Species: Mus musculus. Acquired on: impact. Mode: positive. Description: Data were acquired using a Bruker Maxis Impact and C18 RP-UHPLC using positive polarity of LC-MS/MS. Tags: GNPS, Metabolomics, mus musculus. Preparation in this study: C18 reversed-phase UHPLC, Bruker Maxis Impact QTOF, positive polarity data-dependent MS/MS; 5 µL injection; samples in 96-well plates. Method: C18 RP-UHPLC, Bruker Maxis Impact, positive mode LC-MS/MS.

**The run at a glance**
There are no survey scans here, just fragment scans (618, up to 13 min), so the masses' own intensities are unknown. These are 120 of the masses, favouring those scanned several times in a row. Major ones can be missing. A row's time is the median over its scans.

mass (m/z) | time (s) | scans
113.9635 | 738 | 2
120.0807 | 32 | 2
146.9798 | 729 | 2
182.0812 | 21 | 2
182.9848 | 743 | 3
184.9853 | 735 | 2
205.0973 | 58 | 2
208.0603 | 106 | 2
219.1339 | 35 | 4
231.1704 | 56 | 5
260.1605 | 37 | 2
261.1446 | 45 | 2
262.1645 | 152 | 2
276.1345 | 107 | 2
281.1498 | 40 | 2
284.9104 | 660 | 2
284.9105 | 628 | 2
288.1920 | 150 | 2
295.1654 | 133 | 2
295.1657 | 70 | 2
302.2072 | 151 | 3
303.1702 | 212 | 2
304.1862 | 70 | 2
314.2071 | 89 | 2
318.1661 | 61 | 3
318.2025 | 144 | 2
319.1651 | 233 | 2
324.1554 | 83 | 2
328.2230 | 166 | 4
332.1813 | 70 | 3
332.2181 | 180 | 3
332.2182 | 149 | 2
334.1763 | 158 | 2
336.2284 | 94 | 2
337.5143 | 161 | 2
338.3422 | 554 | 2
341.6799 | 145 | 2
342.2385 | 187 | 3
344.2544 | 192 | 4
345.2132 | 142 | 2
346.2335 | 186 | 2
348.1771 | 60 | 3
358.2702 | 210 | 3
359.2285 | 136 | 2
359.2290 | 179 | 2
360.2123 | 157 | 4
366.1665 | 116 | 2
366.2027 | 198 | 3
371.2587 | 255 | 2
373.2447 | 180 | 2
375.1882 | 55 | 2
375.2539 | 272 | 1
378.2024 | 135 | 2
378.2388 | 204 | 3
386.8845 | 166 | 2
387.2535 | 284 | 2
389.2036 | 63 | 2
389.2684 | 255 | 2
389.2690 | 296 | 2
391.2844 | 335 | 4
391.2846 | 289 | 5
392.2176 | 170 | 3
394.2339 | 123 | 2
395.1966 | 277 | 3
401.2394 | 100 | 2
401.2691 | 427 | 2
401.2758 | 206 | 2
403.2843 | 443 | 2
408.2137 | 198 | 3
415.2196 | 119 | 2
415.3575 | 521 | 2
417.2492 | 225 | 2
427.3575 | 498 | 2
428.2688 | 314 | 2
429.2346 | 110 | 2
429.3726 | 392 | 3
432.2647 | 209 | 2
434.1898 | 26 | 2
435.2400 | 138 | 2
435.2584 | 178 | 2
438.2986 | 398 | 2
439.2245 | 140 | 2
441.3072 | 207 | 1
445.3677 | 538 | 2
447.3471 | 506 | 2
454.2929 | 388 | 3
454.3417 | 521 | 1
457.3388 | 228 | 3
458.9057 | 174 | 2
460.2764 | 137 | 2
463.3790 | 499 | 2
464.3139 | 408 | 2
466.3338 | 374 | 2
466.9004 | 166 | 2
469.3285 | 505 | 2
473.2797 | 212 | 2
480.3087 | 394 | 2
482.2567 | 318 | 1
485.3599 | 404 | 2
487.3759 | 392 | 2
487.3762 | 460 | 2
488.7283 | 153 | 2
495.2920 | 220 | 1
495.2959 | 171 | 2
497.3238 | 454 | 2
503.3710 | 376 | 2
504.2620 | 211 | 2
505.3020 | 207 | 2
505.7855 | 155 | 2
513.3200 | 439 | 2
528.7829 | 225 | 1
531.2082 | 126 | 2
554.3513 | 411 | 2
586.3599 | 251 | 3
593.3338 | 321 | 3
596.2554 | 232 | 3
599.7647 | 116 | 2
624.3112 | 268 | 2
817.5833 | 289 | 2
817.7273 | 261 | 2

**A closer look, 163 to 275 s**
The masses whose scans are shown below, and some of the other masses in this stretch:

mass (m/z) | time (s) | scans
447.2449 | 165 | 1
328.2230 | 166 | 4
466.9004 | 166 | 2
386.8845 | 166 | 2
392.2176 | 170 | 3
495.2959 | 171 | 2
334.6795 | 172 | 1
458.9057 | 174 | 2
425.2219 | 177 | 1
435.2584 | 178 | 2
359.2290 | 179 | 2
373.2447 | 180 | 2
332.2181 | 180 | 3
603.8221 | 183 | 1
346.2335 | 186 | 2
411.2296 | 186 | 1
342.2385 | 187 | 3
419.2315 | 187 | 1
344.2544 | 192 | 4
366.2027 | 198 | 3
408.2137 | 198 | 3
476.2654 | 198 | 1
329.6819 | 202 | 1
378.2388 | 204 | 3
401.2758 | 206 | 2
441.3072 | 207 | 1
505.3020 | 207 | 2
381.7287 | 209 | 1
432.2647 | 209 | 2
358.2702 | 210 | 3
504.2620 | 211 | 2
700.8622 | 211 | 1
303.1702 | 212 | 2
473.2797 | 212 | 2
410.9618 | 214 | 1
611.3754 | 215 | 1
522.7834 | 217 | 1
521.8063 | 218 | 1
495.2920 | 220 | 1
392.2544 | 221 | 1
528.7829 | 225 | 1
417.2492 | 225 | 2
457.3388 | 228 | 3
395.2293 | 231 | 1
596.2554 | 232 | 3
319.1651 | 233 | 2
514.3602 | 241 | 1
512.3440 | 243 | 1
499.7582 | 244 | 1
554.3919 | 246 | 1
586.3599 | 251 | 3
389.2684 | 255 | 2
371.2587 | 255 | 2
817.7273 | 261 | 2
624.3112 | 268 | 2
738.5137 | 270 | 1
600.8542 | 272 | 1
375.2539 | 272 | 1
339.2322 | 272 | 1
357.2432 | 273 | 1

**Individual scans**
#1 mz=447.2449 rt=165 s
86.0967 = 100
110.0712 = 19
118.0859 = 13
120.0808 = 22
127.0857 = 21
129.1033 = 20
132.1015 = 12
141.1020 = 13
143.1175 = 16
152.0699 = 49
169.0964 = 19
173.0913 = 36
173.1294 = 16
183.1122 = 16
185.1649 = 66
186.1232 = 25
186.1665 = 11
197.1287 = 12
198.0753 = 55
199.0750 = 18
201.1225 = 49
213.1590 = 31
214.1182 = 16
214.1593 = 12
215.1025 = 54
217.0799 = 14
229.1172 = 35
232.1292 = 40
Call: Likely formula C19H34N4O8 ([M+H]+, ion C19H35N4O8+). A better scan would help confirm this. Confidence 0.91.
Assigned peaks:
232.1292: C9H18N3O4+
229.1172: C10H17N2O4+
215.1025: C9H15N2O4+
214.1593: C15H20N+
214.1182: C9H16N3O3+
213.1590: C11H21N2O2+
201.1225: C9H17N2O3+
199.0750: C13H11O2+
198.0753: C9H12NO4+
197.1287: C10H17N2O2+
186.1232: C8H16N3O2+
185.1649: C10H21N2O+
183.1122: C9H15N2O2+
173.0913: C7H13N2O3+
169.0964: C8H13N2O2+
152.0699: C8H10NO2+
143.1175: C7H15N2O+
141.1020: C7H13N2O+
132.1015: C6H14NO2+
127.0857: C6H11N2O+
118.0859: C5H12NO2+
110.0712: C5H8N3+
86.0967: C5H12N+

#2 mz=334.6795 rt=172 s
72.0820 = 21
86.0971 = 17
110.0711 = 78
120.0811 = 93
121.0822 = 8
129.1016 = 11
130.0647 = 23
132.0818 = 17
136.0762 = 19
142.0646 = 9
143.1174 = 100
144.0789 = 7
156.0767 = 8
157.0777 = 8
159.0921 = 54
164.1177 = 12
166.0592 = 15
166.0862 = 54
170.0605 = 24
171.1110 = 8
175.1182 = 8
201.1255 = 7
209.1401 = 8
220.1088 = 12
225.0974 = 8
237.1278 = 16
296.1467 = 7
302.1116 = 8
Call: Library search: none. No confident formula. By mass alone: 130.0647 C9H8N+, 110.0711 C5H8N3+, 86.0971 C5H12N+. Often a marker: 130.0647 (indole methylene), 110.0711 (histidine immonium), 86.0971 (leucine or isoleucine immonium); isomers are possible.

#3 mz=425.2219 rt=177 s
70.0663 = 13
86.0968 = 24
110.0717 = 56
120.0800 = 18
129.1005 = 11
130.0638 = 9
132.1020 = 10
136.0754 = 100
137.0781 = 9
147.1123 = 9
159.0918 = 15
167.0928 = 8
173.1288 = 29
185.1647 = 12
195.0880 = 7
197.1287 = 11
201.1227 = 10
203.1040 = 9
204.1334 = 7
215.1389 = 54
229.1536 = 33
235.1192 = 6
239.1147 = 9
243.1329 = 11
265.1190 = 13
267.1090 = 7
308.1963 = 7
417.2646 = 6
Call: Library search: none. Formula candidates: C20H33N4O4S+ 0.09. By mass alone: 159.0918 C10H11N2+, 147.1123 C6H15N2O2+, 132.1020 C6H14NO2+, 86.0968 C5H12N+. Often a marker: 159.0918 (tryptophan immonium), 86.0968 (leucine or isoleucine immonium); isomers are possible.

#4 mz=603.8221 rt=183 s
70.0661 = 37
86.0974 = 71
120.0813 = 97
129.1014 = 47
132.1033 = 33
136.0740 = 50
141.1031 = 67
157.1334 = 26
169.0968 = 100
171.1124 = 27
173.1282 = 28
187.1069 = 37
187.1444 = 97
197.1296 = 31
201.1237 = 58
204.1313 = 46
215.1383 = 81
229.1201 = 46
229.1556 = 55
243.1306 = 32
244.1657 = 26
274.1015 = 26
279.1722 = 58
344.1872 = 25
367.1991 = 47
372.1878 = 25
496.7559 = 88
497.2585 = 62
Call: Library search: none. No confident formula. By mass alone: 157.1334 C8H17N2O+.

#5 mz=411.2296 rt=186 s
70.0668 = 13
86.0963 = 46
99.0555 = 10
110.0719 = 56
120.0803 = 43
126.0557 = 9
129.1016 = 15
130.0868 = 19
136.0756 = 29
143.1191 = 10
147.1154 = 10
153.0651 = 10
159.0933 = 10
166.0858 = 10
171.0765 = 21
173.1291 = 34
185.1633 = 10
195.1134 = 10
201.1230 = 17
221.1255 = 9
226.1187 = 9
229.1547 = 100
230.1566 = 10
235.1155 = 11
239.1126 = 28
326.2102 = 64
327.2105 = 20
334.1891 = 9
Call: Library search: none. No confident formula. By mass alone: 171.0765 C7H11N2O3+, 136.0756 C8H10NO+, 130.0868 C6H12NO2+, 99.0555 C4H7N2O+, 86.0963 C5H12N+. Often a marker: 136.0756 (tyrosine immonium), 86.0963 (leucine or isoleucine immonium); isomers are possible.

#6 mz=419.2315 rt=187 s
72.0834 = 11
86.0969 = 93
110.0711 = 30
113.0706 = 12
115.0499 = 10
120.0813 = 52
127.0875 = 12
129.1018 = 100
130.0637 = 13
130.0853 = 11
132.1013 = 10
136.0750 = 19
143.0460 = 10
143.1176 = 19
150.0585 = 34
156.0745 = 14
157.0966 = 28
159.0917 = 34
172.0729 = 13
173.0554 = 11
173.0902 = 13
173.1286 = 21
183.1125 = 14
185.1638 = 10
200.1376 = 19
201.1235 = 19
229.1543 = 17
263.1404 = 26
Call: Likely formula C18H34N4O5S ([M+H]+, ion C18H35N4O5S+). Confidence 0.89.
Assigned peaks:
229.1543: C11H21N2O3+
201.1235: C9H17N2O3+
185.1638: C10H21N2O+
183.1125: C9H15N2O2+
173.1286: C8H17N2O2+
173.0554: C6H9N2O4+
159.0917: C10H11N2+
157.0966: C7H13N2O2+
150.0585: C5H12NO2S+
143.1176: C7H15N2O+
136.0750: C8H10NO+
132.1013: C6H14NO2+
130.0853: C6H12NO2+
129.1018: C6H13N2O+
115.0499: C4H7N2O2+
113.0706: C5H9N2O+
110.0711: C5H8N3+
86.0969: C5H12N+

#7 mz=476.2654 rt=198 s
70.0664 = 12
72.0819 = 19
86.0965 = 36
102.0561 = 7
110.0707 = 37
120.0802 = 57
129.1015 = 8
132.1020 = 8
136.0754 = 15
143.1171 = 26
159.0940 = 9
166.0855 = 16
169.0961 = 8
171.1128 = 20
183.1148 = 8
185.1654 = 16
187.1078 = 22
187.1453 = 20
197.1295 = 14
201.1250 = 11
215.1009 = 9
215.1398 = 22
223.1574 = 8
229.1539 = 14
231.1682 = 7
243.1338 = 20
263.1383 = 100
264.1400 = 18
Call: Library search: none. No confident formula. By mass alone: 171.1128 C8H15N2O2+, 132.1020 C6H14NO2+, 110.0707 C5H8N3+, 86.0965 C5H12N+. Often a marker: 110.0707 (histidine immonium), 86.0965 (leucine or isoleucine immonium); isomers are possible.

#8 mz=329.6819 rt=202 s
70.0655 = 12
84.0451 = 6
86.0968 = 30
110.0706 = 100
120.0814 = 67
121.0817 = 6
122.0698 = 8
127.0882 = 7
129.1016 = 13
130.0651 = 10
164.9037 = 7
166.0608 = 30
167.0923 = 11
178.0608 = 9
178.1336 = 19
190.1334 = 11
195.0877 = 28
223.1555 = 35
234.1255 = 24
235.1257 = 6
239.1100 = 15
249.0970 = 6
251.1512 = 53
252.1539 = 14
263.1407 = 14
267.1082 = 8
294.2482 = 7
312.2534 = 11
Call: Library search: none. No confident formula. By mass alone: 110.0706 C5H8N3+, 86.0968 C5H12N+, 84.0451 C4H6NO+, 70.0655 C4H8N+. Often a marker: 110.0706 (histidine immonium), 86.0968 (leucine or isoleucine immonium); isomers are possible.

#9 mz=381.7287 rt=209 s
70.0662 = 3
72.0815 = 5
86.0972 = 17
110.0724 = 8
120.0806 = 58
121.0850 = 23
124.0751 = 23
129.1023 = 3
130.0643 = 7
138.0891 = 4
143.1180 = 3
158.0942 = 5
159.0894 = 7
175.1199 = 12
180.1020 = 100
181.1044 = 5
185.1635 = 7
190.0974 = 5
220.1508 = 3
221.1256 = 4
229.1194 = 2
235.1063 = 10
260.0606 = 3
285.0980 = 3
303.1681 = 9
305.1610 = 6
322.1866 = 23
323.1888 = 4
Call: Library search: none. No confident formula. By mass alone: 130.0643 C9H8N+.

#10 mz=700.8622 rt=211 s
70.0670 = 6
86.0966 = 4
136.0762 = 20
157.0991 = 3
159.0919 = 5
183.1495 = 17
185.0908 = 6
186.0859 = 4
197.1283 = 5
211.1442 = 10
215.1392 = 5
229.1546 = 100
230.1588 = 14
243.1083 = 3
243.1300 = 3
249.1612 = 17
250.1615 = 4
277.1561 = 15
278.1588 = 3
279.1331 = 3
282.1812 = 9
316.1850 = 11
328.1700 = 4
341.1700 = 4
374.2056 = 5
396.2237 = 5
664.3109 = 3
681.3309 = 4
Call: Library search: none. No confident formula. By mass alone: 159.0919 C10H11N2+, 136.0762 C8H10NO+. Often a marker: 136.0762 (tyrosine immonium); isomers are possible.

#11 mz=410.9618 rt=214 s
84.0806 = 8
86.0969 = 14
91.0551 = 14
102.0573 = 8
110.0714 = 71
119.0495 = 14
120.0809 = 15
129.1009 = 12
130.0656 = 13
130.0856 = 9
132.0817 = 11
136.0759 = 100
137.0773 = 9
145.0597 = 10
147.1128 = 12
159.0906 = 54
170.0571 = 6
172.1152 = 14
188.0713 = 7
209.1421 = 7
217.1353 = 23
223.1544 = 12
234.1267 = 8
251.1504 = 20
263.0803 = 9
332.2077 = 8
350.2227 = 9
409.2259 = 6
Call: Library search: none. No confident formula. By mass alone: 147.1128 C6H15N2O2+, 136.0759 C8H10NO+, 130.0656 C9H8N+, 86.0969 C5H12N+, 84.0806 C5H10N+. Often a marker: 136.0759 (tyrosine immonium); isomers are possible.

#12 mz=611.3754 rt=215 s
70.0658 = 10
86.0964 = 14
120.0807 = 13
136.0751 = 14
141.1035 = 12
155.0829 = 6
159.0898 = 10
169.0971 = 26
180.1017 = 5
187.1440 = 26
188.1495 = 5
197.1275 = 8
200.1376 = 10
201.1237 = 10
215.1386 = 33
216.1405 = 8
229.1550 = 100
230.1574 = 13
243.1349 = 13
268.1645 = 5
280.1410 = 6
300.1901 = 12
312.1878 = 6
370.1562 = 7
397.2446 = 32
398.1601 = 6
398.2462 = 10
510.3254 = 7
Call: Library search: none. No confident formula. By mass alone: 169.0971 C8H13N2O2+, 86.0964 C5H12N+, 70.0658 C4H8N+.

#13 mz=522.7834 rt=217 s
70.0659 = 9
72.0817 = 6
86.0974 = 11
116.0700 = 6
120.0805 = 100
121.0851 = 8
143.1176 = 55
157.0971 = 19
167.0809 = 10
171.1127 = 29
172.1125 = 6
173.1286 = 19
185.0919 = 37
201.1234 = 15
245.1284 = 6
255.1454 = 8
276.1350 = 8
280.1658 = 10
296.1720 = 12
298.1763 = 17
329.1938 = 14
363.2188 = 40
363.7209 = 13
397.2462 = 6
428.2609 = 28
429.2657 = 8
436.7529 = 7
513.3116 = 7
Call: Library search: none. No confident formula. By mass alone: 173.1286 C8H17N2O2+, 172.1125 C12H14N+, 171.1127 C8H15N2O2+, 157.0971 C7H13N2O2+, 143.1176 C7H15N2O+, 116.0700 C5H10NO2+.

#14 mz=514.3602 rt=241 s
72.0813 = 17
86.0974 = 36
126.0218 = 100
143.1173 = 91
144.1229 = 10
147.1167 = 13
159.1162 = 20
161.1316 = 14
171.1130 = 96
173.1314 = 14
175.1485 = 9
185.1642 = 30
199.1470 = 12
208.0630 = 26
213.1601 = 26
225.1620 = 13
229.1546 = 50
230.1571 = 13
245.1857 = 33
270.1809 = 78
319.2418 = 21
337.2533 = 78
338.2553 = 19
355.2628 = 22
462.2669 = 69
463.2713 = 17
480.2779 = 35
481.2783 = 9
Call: Likely formula C25H47N5O6 ([M+H]+, ion C25H48N5O6+). A better scan would help confirm this. Confidence 0.92.
Assigned peaks:
270.1809: C13H24N3O3+
245.1857: C12H25N2O3+
229.1546: C11H21N2O3+
213.1601: C11H21N2O2+
208.0630: C13H8N2O+•
199.1470: C15H19+
185.1642: C10H21N2O+
175.1485: C13H19+
173.1314: C13H17+
171.1130: C8H15N2O2+
161.1316: C12H17+
159.1162: C12H15+
147.1167: C11H15+
143.1173: C7H15N2O+
72.0813: C4H10N+

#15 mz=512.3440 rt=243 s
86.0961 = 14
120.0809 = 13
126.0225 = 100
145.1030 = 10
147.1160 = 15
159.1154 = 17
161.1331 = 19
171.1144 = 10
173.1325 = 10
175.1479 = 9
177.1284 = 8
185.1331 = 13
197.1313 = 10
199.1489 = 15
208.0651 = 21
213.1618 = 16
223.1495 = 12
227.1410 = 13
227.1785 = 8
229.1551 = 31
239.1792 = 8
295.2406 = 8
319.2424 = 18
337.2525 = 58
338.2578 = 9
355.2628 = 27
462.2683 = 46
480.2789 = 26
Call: Ion formula probably C25H46N5O6+. The call may need more than this one scan.

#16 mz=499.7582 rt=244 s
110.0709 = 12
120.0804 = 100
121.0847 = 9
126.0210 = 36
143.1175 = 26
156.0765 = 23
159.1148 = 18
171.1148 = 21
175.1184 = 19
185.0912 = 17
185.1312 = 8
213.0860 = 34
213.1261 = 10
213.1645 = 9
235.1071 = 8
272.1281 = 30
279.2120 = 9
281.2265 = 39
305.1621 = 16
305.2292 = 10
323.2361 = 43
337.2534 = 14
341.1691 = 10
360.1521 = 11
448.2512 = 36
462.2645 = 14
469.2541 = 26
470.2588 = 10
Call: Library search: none. No confident formula. By mass alone: 156.0765 C6H10N3O2+, 110.0709 C5H8N3+.

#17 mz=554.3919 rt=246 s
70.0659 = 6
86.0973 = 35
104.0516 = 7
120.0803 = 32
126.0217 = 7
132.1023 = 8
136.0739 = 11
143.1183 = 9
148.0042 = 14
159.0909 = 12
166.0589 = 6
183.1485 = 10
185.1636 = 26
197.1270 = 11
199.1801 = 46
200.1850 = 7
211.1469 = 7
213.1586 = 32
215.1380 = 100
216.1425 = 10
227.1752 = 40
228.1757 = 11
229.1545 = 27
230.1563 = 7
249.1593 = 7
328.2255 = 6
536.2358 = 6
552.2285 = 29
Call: Likely formula C28H51N5O6 ([M+H]+, ion C28H52N5O6+). Confidence 0.89.
Assigned peaks:
249.1593: C14H21N2O2+
229.1545: C11H21N2O3+
227.1752: C12H23N2O2+
215.1380: C10H19N2O3+
199.1801: C11H23N2O+
197.1270: C8H15N5O+•
183.1485: C10H19N2O+
159.0909: C10H11N2+
143.1183: C7H15N2O+
136.0739: C6H8N4+•
132.1023: C6H14NO2+
86.0973: C5H12N+
70.0659: C4H8N+

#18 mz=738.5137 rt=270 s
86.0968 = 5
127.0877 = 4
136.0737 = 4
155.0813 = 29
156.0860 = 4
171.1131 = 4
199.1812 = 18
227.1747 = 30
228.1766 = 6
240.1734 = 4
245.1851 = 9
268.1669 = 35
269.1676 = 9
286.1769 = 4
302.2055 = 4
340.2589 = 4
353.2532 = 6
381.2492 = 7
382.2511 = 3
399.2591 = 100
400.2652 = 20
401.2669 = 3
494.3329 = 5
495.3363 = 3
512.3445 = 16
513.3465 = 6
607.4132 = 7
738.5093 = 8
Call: Likely formula C37H67N7O8 ([M+H]+, ion C37H68N7O8+). Confidence 0.86. Likely class: Carboxylic acids and derivatives.
Assigned peaks:
738.5093: precursor
512.3445: C25H46N5O6+
494.3329: C25H44N5O5+
399.2591: C19H35N4O5+
340.2589: C18H34N3O3+
245.1851: C12H25N2O3+
227.1747: C12H23N2O2+
199.1812: C11H23N2O+
155.0813: C7H11N2O2+
86.0968: C5H12N+

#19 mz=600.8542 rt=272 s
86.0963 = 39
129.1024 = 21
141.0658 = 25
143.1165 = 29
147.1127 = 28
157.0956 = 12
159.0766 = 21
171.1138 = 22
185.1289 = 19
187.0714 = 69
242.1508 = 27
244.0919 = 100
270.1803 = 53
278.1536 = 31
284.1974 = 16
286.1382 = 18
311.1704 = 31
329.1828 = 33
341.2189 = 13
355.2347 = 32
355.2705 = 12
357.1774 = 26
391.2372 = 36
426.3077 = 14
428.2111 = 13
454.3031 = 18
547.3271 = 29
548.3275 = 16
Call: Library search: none. No confident formula. By mass alone: 159.0766 C6H11N2O3+, 147.1127 C6H15N2O2+, 141.0658 C6H9N2O2+, 129.1024 C6H13N2O+, 86.0963 C5H12N+. Often a marker: 86.0963 (leucine or isoleucine immonium); isomers are possible.

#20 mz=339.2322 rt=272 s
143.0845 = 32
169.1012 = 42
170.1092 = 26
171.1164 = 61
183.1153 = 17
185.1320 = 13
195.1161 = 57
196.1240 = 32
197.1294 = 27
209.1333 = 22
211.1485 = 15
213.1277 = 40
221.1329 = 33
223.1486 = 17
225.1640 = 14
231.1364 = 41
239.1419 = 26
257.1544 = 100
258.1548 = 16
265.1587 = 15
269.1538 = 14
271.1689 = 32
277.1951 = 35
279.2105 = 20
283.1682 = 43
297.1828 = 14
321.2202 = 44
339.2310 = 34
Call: Ion formula probably C23H31O2+. Confidence 0.81.
Assigned peaks:
339.2310: precursor
321.2202: C23H29O+ loss of H2O
283.1682: C19H23O2+ loss of C4H8
279.2105: C21H27+ loss of C2H4O2
277.1951: C21H25+ loss of C2H6O2
271.1689: C18H23O2+ loss of C5H8
269.1538: C18H21O2+ loss of C5H10
265.1587: C19H21O+ loss of C4H10O
257.1544: C17H21O2+ loss of C6H10
239.1419: C17H19O+
225.1640: C17H21+
223.1486: C17H19+
221.1329: C17H17+
213.1277: C15H17O+
211.1485: C16H19+
209.1333: C16H17+
196.1240: C15H16+•
195.1161: C15H15+
185.1320: C14H17+
171.1164: C13H15+
170.1092: C13H14+•
169.1012: C13H13+
143.0845: C11H11+

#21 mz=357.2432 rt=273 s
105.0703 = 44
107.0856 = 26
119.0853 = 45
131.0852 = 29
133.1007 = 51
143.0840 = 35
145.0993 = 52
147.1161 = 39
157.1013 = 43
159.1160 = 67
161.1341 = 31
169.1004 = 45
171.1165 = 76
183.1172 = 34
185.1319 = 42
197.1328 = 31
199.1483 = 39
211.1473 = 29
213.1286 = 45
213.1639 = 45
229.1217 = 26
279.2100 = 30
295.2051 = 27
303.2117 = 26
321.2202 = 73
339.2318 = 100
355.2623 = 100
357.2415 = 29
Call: Ion formula C23H33O3+; adduct and structure open. Confidence 0.99.
Assigned peaks:
357.2415: precursor
339.2318: C23H31O2+ loss of H2O
321.2202: C23H29O+ loss of 2 H2O
303.2117: C23H27+ loss of 3 H2O
295.2051: C21H27O+ loss of C2H6O2
279.2100: C21H27+ loss of C2H6O3
229.1217: C15H17O2+
213.1639: C16H21+
211.1473: C16H19+
199.1483: C15H19+
197.1328: C15H17+
185.1319: C14H17+
183.1172: C14H15+
171.1165: C13H15+
169.1004: C13H13+
159.1160: C12H15+
157.1013: C12H13+
147.1161: C11H15+
133.1007: C10H13+
131.0852: C10H11+
119.0853: C9H11+
107.0856: C8H11+
105.0703: C8H9+
Ranked candidates for C23H36O5 [M+H-2H2O]+:
CC(CC(=O)O)C1CCC2C3C(O)CC4CC(=O)CCC4(C)C3CC(O)C12C, p=34%
CC(CCC(=O)O)C1CCC2C3C(O)CC4CC(O)CCC4(C)C3CC3OC312, p=12%
CC12CCC(=O)CC1CC(O)C1C2CC(O)C2(C)C(CCCC(=O)O)CCC12, p=6%
20,22-dihydrodigoxigenin, CC12CCC(O)CC1CCC1C2CC(O)C2(C)C(C3COC(=O)C3)CCC12O, p=3%
not listed, p=45%

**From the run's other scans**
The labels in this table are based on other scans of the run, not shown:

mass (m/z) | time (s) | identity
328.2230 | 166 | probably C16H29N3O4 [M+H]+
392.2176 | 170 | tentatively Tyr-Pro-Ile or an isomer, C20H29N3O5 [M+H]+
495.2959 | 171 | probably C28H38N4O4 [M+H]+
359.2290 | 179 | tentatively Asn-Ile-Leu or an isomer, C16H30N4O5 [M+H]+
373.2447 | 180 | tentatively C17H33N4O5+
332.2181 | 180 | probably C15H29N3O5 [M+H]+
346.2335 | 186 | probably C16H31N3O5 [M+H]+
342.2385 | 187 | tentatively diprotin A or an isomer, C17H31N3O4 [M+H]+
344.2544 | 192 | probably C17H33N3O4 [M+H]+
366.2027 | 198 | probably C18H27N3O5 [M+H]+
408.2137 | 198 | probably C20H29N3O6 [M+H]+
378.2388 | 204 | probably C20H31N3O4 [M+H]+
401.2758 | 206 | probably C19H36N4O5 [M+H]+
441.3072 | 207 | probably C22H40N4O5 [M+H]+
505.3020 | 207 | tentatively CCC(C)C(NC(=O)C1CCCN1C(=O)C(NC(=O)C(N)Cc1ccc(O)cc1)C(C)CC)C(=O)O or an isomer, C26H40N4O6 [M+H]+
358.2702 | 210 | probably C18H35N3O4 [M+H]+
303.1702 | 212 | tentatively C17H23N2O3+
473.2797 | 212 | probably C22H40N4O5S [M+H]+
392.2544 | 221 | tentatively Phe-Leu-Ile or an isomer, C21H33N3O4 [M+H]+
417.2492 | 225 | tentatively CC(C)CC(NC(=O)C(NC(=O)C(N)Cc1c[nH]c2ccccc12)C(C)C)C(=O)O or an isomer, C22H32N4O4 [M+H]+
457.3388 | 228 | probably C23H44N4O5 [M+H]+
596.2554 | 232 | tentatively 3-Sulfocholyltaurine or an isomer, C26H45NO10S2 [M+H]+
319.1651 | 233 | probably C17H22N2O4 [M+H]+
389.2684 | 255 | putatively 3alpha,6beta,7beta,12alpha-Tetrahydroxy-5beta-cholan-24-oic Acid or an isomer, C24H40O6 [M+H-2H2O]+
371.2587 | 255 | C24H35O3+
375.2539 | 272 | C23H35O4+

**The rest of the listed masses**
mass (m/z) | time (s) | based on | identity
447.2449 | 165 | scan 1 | probably C19H34N4O8 [M+H]+
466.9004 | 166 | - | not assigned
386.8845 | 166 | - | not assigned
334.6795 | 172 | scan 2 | not assigned
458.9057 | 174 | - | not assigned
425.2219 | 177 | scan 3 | not assigned
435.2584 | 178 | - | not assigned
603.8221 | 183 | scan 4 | not assigned
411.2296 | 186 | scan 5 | not assigned
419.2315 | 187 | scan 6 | probably C18H34N4O5S [M+H]+
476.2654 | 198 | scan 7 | not assigned
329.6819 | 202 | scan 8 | not assigned
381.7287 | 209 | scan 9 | not assigned
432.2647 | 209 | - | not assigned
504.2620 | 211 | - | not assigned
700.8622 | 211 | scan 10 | not assigned
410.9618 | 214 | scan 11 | not assigned
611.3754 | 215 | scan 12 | not assigned
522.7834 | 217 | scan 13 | not assigned
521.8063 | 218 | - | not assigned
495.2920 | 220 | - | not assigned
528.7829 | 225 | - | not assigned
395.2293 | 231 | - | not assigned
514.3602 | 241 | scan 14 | probably C25H47N5O6 [M+H]+
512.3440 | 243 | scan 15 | tentatively C25H46N5O6+
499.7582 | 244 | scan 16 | not assigned
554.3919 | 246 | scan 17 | probably C28H51N5O6 [M+H]+
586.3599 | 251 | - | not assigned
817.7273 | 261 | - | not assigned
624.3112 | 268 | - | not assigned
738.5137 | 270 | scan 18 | probably C37H67N7O8 [M+H]+
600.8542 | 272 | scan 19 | not assigned
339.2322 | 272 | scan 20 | tentatively C23H31O2+
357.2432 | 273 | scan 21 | C23H33O3+